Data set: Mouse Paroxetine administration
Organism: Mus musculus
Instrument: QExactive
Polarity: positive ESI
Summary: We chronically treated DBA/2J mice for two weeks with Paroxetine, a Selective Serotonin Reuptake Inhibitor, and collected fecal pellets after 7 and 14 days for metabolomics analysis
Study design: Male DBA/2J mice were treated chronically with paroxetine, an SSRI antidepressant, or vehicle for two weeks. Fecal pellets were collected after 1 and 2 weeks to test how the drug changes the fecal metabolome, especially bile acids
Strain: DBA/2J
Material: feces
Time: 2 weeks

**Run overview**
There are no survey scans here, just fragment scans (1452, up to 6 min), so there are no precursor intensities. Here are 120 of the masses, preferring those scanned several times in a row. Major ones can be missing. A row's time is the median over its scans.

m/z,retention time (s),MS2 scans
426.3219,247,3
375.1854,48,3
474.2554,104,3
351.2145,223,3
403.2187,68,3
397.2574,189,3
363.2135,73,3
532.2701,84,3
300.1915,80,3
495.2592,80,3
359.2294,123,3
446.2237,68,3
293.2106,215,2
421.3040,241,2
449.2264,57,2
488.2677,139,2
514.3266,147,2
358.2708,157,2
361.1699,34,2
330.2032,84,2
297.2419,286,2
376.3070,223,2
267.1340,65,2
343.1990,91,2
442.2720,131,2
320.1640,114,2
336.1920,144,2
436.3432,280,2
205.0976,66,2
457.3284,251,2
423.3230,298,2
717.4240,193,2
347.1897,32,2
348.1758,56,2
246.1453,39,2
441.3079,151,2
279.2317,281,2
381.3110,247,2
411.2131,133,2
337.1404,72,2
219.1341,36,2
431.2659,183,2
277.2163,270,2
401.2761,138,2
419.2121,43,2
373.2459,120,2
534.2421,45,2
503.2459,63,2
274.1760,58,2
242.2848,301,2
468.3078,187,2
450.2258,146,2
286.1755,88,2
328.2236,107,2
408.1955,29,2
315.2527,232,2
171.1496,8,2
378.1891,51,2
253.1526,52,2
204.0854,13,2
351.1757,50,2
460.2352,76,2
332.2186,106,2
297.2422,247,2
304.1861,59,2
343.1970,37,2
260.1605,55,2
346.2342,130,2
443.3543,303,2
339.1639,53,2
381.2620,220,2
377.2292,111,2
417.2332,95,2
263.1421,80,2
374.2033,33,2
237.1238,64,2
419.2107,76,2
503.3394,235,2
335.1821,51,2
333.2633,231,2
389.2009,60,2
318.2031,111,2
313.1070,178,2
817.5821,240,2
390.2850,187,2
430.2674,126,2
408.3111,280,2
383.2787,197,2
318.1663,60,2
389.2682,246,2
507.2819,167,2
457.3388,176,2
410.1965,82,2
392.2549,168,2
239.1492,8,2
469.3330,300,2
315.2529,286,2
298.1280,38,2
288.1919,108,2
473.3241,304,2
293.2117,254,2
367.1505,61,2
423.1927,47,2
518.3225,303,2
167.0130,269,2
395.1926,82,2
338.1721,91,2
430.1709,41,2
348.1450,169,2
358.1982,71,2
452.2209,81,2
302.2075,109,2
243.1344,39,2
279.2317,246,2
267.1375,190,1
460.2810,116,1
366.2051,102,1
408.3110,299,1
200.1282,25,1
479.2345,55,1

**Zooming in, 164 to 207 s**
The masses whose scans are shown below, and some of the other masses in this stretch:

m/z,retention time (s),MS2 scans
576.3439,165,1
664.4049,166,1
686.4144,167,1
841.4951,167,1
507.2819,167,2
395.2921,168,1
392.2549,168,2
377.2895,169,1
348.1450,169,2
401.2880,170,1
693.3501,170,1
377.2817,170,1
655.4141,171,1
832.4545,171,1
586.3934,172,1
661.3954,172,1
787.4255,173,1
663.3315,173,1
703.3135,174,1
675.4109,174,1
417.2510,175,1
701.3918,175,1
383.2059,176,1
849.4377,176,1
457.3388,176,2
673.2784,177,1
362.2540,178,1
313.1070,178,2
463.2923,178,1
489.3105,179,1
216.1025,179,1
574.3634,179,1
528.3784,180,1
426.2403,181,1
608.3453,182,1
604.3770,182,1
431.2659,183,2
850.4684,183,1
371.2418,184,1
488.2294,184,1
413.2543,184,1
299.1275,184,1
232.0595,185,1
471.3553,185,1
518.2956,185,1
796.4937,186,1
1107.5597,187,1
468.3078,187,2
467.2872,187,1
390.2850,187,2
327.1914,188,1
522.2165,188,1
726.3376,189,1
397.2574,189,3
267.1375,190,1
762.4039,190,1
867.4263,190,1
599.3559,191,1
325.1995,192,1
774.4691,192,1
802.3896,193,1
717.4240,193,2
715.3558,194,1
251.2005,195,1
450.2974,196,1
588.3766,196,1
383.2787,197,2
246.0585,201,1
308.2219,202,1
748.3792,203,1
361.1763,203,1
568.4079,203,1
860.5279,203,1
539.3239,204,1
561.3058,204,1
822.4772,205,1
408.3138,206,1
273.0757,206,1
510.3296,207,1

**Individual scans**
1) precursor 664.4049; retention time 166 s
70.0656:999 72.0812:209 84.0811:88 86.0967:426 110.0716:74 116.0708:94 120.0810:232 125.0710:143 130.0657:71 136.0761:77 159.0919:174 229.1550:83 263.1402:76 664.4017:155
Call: Likely formula C30H55N7O8 ([M+Na]+, ion C30H55N7NaO8+). Class: Carboxylic acids and derivatives. This ion alone may not settle the call.
Peak assignments: 664.4017 precursor | 229.1550 C11H21N2O3+ | 159.0919 C10H11N2+ | 136.0761 C8H10NO+ | 130.0657 C9H8N+ | 125.0710 C6H9N2O+ | 116.0708 C5H10NO2+ | 110.0716 C5H8N3+ | 86.0967 C5H12N+ | 84.0811 C5H10N+ | 72.0812 C4H10N+ | 70.0656 C4H8N+

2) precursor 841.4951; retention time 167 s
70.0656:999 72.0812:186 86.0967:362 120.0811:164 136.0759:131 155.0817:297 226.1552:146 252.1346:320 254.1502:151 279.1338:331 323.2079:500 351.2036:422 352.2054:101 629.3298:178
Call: Low-mass fragments fit 86.0967 C5H12N+, 72.0812 C4H10N+, 70.0656 C4H8N+.

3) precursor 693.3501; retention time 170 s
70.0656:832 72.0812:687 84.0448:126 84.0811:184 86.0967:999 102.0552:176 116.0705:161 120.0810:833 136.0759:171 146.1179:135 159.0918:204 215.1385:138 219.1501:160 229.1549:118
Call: Low-mass fragments fit 159.0918 C10H11N2+, 146.1179 C7H16NO2+, 116.0705 C5H10NO2+, 102.0552 C4H8NO2+, 86.0967 C5H12N+, 84.0811 C5H10N+, 84.0448 C4H6NO+, 72.0812 C4H10N+, 70.0656 C4H8N+.

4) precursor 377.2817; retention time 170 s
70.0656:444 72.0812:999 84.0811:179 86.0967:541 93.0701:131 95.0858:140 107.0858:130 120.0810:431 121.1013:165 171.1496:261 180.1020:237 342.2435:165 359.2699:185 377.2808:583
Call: Ion formula probably C22H37N2O3+. This ion alone may not settle the call.
Peak assignments: 377.2808 precursor | 359.2699 C22H35N2O2+ (H2O lost) | 342.2435 C22H32NO2+ (H2O + NH3 lost) | 180.1020 C10H14NO2+ (C12H23NO lost) | 171.1496 C9H19N2O+ | 121.1013 C9H13+ | 107.0858 C8H11+ | 95.0858 C7H11+ | 93.0701 C7H9+ | 86.0967 C5H12N+ | 84.0811 C5H10N+ | 72.0812 C4H10N+ | 70.0656 C4H8N+

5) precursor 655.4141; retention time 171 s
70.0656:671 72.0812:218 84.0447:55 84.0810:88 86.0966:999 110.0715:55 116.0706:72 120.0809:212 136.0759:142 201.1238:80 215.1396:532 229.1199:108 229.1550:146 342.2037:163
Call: Low-mass fragments fit 116.0706 C5H10NO2+, 86.0966 C5H12N+, 84.0810 C5H10N+, 84.0447 C4H6NO+, 72.0812 C4H10N+, 70.0656 C4H8N+.

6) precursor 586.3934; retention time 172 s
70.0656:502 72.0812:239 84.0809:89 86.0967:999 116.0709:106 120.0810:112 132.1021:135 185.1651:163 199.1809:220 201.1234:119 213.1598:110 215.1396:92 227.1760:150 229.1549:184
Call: Low-mass fragments fit 116.0709 C5H10NO2+, 86.0967 C5H12N+, 84.0809 C5H10N+, 72.0812 C4H10N+, 70.0656 C4H8N+.

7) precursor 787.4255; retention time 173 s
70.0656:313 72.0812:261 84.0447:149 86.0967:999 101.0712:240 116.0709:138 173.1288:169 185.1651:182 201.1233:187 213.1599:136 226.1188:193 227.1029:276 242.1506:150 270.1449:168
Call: Likely formula C34H58N8O13 ([M+H]+, ion C34H59N8O13+). This scan alone may not settle the call.
Peak assignments: 242.1506 C11H20N3O3+ | 226.1188 C10H16N3O3+ | 213.1599 C11H21N2O2+ | 201.1233 C9H17N2O3+ | 185.1651 C10H21N2O+ | 173.1288 C8H17N2O2+ | 116.0709 C5H10NO2+ | 101.0712 C4H9N2O+ | 86.0967 C5H12N+ | 84.0447 C4H6NO+ | 72.0812 C4H10N+ | 70.0656 C4H8N+

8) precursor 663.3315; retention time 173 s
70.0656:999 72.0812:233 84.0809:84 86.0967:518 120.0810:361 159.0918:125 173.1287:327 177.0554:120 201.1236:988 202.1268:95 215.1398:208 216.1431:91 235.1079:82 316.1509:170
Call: Low-mass fragments fit 159.0918 C10H11N2+, 86.0967 C5H12N+, 84.0809 C5H10N+, 72.0812 C4H10N+, 70.0656 C4H8N+.

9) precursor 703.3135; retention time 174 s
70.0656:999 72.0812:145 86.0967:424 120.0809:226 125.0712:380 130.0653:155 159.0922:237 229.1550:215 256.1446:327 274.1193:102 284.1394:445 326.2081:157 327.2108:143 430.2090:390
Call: Low-mass fragments fit 159.0922 C10H11N2+, 130.0653 C9H8N+, 86.0967 C5H12N+, 72.0812 C4H10N+, 70.0656 C4H8N+. Tentative formulas, best first: C28H51N2O18+, score 0.10.

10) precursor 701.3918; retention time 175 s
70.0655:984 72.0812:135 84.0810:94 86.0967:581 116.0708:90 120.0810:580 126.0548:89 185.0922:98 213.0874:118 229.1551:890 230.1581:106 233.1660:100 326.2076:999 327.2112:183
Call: Low-mass fragments fit 116.0708 C5H10NO2+, 86.0967 C5H12N+, 84.0810 C5H10N+, 72.0812 C4H10N+, 70.0655 C4H8N+.

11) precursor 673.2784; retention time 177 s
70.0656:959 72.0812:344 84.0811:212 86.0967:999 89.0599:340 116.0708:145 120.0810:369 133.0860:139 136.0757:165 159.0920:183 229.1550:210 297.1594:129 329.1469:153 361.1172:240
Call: Low-mass fragments fit 159.0920 C10H11N2+, 116.0708 C5H10NO2+, 89.0599 C4H9O2+, 86.0967 C5H12N+, 84.0811 C5H10N+, 72.0812 C4H10N+, 70.0656 C4H8N+. Tentative formulas, best first: C25H45N4O17+, score 0.37.

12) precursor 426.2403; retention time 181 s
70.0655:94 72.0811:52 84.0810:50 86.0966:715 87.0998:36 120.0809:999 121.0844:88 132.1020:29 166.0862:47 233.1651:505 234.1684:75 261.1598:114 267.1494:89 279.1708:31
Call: Likely formula C24H31N3O4 ([M+H]+, ion C24H32N3O4+). Class: Polypeptides.
Peak assignments: 267.1494 C17H19N2O+ (C7H13NO3 lost) | 261.1598 C15H21N2O2+ (C9H11NO2 lost) | 233.1651 C14H21N2O+ (C10H11NO3 lost) | 166.0862 C9H12NO2+ | 86.0966 C5H12N+ | 84.0810 C5H10N+ | 72.0811 C4H10N+ | 70.0655 C4H8N+
Possible structures for C24H31N3O4 [M+H]+ (probability): Phe-Leu-Phe, CC(C)CC(NC(=O)C(N)Cc1ccccc1)C(=O)NC(Cc1ccccc1)C(=O)O: 0.25 | Leu-Phe-Phe, CC(C)CC(N)C(=O)NC(Cc1ccccc1)C(=O)NC(Cc1ccccc1)C(=O)O: 0.14 | Phe-Phe-Leu, CC(C)CC(NC(=O)C(Cc1ccccc1)NC(=O)C(N)Cc1ccccc1)C(=O)O: 0.04 | Phe-Ile-Phe, CCC(C)C(NC(=O)C(N)Cc1ccccc1)C(=O)NC(Cc1ccccc1)C(=O)O: 0.03 | other: 0.54

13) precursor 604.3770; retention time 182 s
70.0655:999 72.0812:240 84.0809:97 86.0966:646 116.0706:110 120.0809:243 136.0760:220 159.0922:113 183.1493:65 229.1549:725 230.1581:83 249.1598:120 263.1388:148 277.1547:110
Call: Low-mass fragments fit 159.0922 C10H11N2+, 136.0760 C8H10NO+, 116.0706 C5H10NO2+, 86.0966 C5H12N+, 84.0809 C5H10N+, 72.0812 C4H10N+, 70.0655 C4H8N+.

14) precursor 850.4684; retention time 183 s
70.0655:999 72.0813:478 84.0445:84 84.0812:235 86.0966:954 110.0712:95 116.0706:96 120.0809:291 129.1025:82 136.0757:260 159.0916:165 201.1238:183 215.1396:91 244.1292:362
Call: Low-mass fragments fit 159.0916 C10H11N2+, 116.0706 C5H10NO2+, 110.0712 C5H8N3+, 86.0966 C5H12N+, 84.0812 C5H10N+, 84.0445 C4H6NO+, 72.0813 C4H10N+, 70.0655 C4H8N+.

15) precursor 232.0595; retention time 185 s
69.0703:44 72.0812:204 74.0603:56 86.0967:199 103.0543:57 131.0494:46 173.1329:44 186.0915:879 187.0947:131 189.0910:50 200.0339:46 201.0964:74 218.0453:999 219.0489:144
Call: Ion formula probably C12H10NO4+. Much of the strong signal is not assigned to this ion.

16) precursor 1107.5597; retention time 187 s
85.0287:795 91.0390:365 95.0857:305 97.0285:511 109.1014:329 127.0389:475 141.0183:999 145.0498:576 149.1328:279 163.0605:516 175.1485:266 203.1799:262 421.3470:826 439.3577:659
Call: Low-mass fragments fit 149.1328 C11H17+, 109.1014 C8H13+, 95.0857 C7H11+, 91.0390 C3H7O3+, 85.0287 C4H5O2+.

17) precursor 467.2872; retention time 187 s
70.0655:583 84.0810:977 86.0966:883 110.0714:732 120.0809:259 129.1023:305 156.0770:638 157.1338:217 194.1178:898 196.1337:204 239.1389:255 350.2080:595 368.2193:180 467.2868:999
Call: Ion formula probably C23H39N4O6+. This ion alone may not settle the call.
Peak assignments: 467.2868 precursor | 368.2193 C18H30N3O5+ (C5H9NO lost) | 350.2080 C18H28N3O4+ (C5H11NO2 lost) | 239.1389 C12H19N2O3+ | 196.1337 C11H18NO2+ | 194.1178 C11H16NO2+ | 157.1338 C8H17N2O+ | 156.0770 C6H10N3O2+ | 129.1023 C6H13N2O+ | 110.0714 C5H8N3+ | 86.0966 C5H12N+ | 84.0810 C5H10N+ | 70.0655 C4H8N+

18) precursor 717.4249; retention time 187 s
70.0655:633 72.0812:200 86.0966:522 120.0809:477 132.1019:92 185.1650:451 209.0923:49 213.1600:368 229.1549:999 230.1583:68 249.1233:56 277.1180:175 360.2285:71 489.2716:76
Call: Low-mass fragments fit 86.0966 C5H12N+, 72.0812 C4H10N+, 70.0655 C4H8N+.

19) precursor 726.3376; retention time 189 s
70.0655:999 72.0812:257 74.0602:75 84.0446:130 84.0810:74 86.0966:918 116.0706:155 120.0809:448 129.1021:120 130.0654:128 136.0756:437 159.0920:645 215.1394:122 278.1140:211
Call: Low-mass fragments fit 159.0920 C10H11N2+, 130.0654 C9H8N+, 116.0706 C5H10NO2+, 86.0966 C5H12N+, 84.0810 C5H10N+, 84.0446 C4H6NO+, 74.0602 C3H8NO+, 72.0812 C4H10N+, 70.0655 C4H8N+.

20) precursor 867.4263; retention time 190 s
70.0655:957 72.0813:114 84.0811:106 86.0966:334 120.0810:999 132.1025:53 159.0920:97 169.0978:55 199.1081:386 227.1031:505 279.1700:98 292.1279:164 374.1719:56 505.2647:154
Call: Ion formula probably C42H59N8O12+.
Peak assignments: 279.1700 C15H23N2O3+ | 199.1081 C9H15N2O3+ | 169.0978 C8H13N2O2+ | 159.0920 C10H11N2+ | 132.1025 C6H14NO2+ | 86.0966 C5H12N+ | 84.0811 C5H10N+ | 72.0813 C4H10N+ | 70.0655 C4H8N+

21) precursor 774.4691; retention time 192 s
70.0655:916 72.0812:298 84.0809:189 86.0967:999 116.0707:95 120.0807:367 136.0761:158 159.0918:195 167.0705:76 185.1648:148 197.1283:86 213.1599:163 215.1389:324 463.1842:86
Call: Low-mass fragments fit 159.0918 C10H11N2+, 136.0761 C8H10NO+, 116.0707 C5H10NO2+, 86.0967 C5H12N+, 84.0809 C5H10N+, 72.0812 C4H10N+, 70.0655 C4H8N+.

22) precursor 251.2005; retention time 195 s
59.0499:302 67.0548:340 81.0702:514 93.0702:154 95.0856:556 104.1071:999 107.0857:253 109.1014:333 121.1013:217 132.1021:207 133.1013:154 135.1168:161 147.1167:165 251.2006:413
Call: Composition C16H27O2+; not identified further.
Peak assignments: 251.2006 precursor | 147.1167 C11H15+ (C5H12O2 lost) | 135.1168 C10H15+ (C6H12O2 lost) | 133.1013 C10H13+ (C6H14O2 lost) | 121.1013 C9H13+ (C7H14O2 lost) | 109.1014 C8H13+ (C8H14O2 lost) | 107.0857 C8H11+ (C8H16O2 lost) | 95.0856 C7H11+ (C9H16O2 lost) | 93.0702 C7H9+ (C9H18O2 lost) | 81.0702 C6H9+ (C10H18O2 lost) | 67.0548 C5H7+ (C11H20O2 lost) | 59.0499 C3H7O+ (C13H20O lost)

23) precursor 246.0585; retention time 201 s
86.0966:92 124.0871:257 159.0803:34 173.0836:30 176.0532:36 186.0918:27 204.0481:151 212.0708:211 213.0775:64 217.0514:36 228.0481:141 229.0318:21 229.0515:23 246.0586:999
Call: Likely formula C13H11NO2S ([M+H]+, ion C13H12NO2S+).
Peak assignments: 246.0586 precursor | 229.0318 C13H9O2S+ (NH3 lost) | 228.0481 C13H10NOS+ (H2O lost) | 213.0775 C13H11NO2+• | 212.0708 C13H10NO2+ (H2S lost) | 204.0481 C11H10NOS+ (C2H2O lost) | 186.0918 C12H12NO+ (COS lost) | 176.0532 C10H10NS+ (C3H2O2 lost) | 173.0836 C11H11NO+• | 159.0803 C11H11O+ (C2HNOS lost)

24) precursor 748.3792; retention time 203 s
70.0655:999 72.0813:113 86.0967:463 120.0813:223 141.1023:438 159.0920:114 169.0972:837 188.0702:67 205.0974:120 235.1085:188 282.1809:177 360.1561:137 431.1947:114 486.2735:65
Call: Ion formula probably C37H50N9O8+.
Peak assignments: 282.1809 C14H24N3O3+ | 235.1085 C12H15N2O3+ | 205.0974 C11H13N2O2+ | 188.0702 C11H10NO2+ | 169.0972 C8H13N2O2+ | 159.0920 C10H11N2+ | 141.1023 C7H13N2O+ | 86.0967 C5H12N+ | 72.0813 C4H10N+ | 70.0655 C4H8N+

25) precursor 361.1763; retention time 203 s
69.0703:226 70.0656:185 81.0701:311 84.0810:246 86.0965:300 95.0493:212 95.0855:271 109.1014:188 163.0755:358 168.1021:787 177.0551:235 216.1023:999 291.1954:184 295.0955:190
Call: Likely formula C19H24N2O5 ([M+H]+, ion C19H25N2O5+). Class: Carboxylic acids and derivatives.
Peak assignments: 216.1023 C13H14NO2+ (C6H11NO3 lost) | 177.0551 C10H9O3+ (C9H16N2O2 lost) | 168.1021 C9H14NO2+ (C10H11NO3 lost) | 163.0755 C10H11O2+ (C9H14N2O3 lost) | 109.1014 C8H13+ | 95.0855 C7H11+ | 95.0493 C6H7O+ | 86.0965 C5H12N+ | 84.0810 C5H10N+ | 81.0701 C6H9+ | 70.0656 C4H8N+ | 69.0703 C5H9+

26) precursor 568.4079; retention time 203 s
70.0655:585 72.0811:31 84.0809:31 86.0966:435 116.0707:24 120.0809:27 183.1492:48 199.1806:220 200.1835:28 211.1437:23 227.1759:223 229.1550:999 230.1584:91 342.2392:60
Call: Likely formula C29H53N5O6 ([M+H]+, ion C29H54N5O6+).
Peak assignments: 342.2392 C17H32N3O4+ | 229.1550 C11H21N2O3+ | 227.1759 C12H23N2O2+ | 199.1806 C11H23N2O+ | 183.1492 C10H19N2O+ | 86.0966 C5H12N+ | 70.0655 C4H8N+

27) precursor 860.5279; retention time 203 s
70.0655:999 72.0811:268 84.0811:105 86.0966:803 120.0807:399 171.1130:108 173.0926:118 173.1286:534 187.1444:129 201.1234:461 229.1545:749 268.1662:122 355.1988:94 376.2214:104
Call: Low-mass fragments fit 86.0966 C5H12N+, 84.0811 C5H10N+, 72.0811 C4H10N+, 70.0655 C4H8N+.

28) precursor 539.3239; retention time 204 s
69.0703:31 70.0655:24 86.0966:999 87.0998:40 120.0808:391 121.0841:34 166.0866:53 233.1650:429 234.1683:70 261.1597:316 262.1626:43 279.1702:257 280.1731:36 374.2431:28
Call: Composition C30H43N4O5+; not identified further. Class: Polypeptides.
Peak assignments: 279.1702 C15H23N2O3+ | 261.1597 C15H21N2O2+ | 233.1650 C14H21N2O+ | 166.0866 C9H12NO2+ | 86.0966 C5H12N+

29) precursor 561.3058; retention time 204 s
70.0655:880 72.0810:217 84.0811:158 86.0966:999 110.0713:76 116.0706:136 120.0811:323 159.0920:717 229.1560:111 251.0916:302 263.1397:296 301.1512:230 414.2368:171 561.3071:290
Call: Ion formula probably C30H42N4NaO5+.
Peak assignments: 561.3071 precursor | 414.2368 C21H33N3NaO4+ (C9H9NO lost) | 159.0920 C10H11N2+ | 116.0706 C5H10NO2+ | 110.0713 C5H8N3+ | 86.0966 C5H12N+ | 84.0811 C5H10N+ | 72.0810 C4H10N+ | 70.0655 C4H8N+

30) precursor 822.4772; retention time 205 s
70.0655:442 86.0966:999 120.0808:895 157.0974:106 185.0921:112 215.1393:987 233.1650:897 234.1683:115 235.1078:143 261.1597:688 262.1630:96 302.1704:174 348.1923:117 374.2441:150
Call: Likely formula C43H63N7O9 ([M+H]+, ion C43H64N7O9+).
Peak assignments: 374.2441 C21H32N3O3+ | 302.1704 C13H24N3O5+ | 261.1597 C15H21N2O2+ | 235.1078 C12H15N2O3+ | 233.1650 C14H21N2O+ | 215.1393 C10H19N2O3+ | 185.0921 C8H13N2O3+ | 157.0974 C7H13N2O2+ | 86.0966 C5H12N+ | 70.0655 C4H8N+

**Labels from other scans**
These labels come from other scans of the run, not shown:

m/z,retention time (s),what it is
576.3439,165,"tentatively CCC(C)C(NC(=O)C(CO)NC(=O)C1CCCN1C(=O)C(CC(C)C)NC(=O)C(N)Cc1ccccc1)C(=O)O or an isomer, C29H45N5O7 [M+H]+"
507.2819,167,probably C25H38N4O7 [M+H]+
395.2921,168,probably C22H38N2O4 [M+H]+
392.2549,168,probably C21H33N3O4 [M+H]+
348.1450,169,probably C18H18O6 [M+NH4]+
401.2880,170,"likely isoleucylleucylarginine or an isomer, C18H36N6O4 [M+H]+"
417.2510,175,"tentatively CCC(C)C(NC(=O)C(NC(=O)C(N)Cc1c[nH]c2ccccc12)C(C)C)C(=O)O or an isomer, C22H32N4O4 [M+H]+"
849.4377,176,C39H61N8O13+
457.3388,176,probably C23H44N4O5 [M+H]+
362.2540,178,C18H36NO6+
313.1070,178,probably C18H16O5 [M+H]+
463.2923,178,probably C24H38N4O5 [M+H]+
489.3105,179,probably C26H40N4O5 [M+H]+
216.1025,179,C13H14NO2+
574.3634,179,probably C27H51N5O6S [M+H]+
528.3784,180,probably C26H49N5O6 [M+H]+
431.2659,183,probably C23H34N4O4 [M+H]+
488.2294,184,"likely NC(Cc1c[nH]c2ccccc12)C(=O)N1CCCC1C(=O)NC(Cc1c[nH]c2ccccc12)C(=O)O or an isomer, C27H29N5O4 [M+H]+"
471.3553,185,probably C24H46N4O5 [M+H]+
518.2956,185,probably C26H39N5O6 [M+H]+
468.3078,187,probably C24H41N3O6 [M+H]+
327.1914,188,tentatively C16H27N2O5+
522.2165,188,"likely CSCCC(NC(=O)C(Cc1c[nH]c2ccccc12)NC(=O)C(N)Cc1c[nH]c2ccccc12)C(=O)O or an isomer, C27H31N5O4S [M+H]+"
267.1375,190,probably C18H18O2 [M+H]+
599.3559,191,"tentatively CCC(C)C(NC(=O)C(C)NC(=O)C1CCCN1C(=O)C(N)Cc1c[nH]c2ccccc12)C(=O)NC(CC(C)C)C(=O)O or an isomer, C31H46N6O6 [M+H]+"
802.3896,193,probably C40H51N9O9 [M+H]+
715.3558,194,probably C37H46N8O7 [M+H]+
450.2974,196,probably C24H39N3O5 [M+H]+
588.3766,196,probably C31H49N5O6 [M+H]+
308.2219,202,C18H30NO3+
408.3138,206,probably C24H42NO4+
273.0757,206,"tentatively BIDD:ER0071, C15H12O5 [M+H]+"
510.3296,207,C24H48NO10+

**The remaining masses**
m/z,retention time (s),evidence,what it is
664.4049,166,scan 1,probably C30H55N7O8 [M+Na]+
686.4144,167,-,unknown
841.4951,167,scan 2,unknown
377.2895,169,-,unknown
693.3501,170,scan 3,unknown
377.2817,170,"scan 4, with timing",probably [M+H-H2O]+ of the molecule that gives 395.2921 (C22H38N2O4)
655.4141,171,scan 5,unknown
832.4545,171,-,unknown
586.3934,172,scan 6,unknown
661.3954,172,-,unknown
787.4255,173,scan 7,probably C34H58N8O13 [M+H]+
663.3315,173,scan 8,unknown
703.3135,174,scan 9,unknown
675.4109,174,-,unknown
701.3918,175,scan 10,unknown
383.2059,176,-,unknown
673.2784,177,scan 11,unknown
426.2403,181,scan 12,probably C24H31N3O4 [M+H]+
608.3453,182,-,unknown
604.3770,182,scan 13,unknown
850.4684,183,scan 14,unknown
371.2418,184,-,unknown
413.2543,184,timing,probably [M+H-H2O]+ of the molecule that gives 431.2659 (C23H34N4O4)
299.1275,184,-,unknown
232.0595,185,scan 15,tentatively C12H10NO4+ (the spectrum may be mixed)
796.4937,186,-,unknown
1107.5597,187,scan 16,unknown
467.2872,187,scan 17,tentatively C23H39N4O6+
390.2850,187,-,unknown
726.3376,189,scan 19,unknown
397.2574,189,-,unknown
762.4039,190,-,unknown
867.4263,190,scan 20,tentatively C42H59N8O12+
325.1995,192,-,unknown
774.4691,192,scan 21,unknown
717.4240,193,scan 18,unknown
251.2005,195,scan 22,C16H27O2+
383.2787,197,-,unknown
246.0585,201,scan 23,probably C13H11NO2S [M+H]+
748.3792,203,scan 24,tentatively C37H50N9O8+
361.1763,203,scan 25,probably C19H24N2O5 [M+H]+
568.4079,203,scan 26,probably C29H53N5O6 [M+H]+
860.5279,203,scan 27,unknown
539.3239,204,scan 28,C30H43N4O5+
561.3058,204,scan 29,tentatively C30H42N4NaO5+
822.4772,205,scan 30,probably C43H63N7O9 [M+H]+

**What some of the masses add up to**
- At 168 s, 2 masses probably come from one molecule, C22H38N2O4: 395.2921 [M+H]+ and 377.2817 [M+H-H2O]+.
- At 183 s, 2 masses probably come from one molecule, C23H34N4O4: 431.2659 [M+H]+ and 413.2543 [M+H-H2O]+.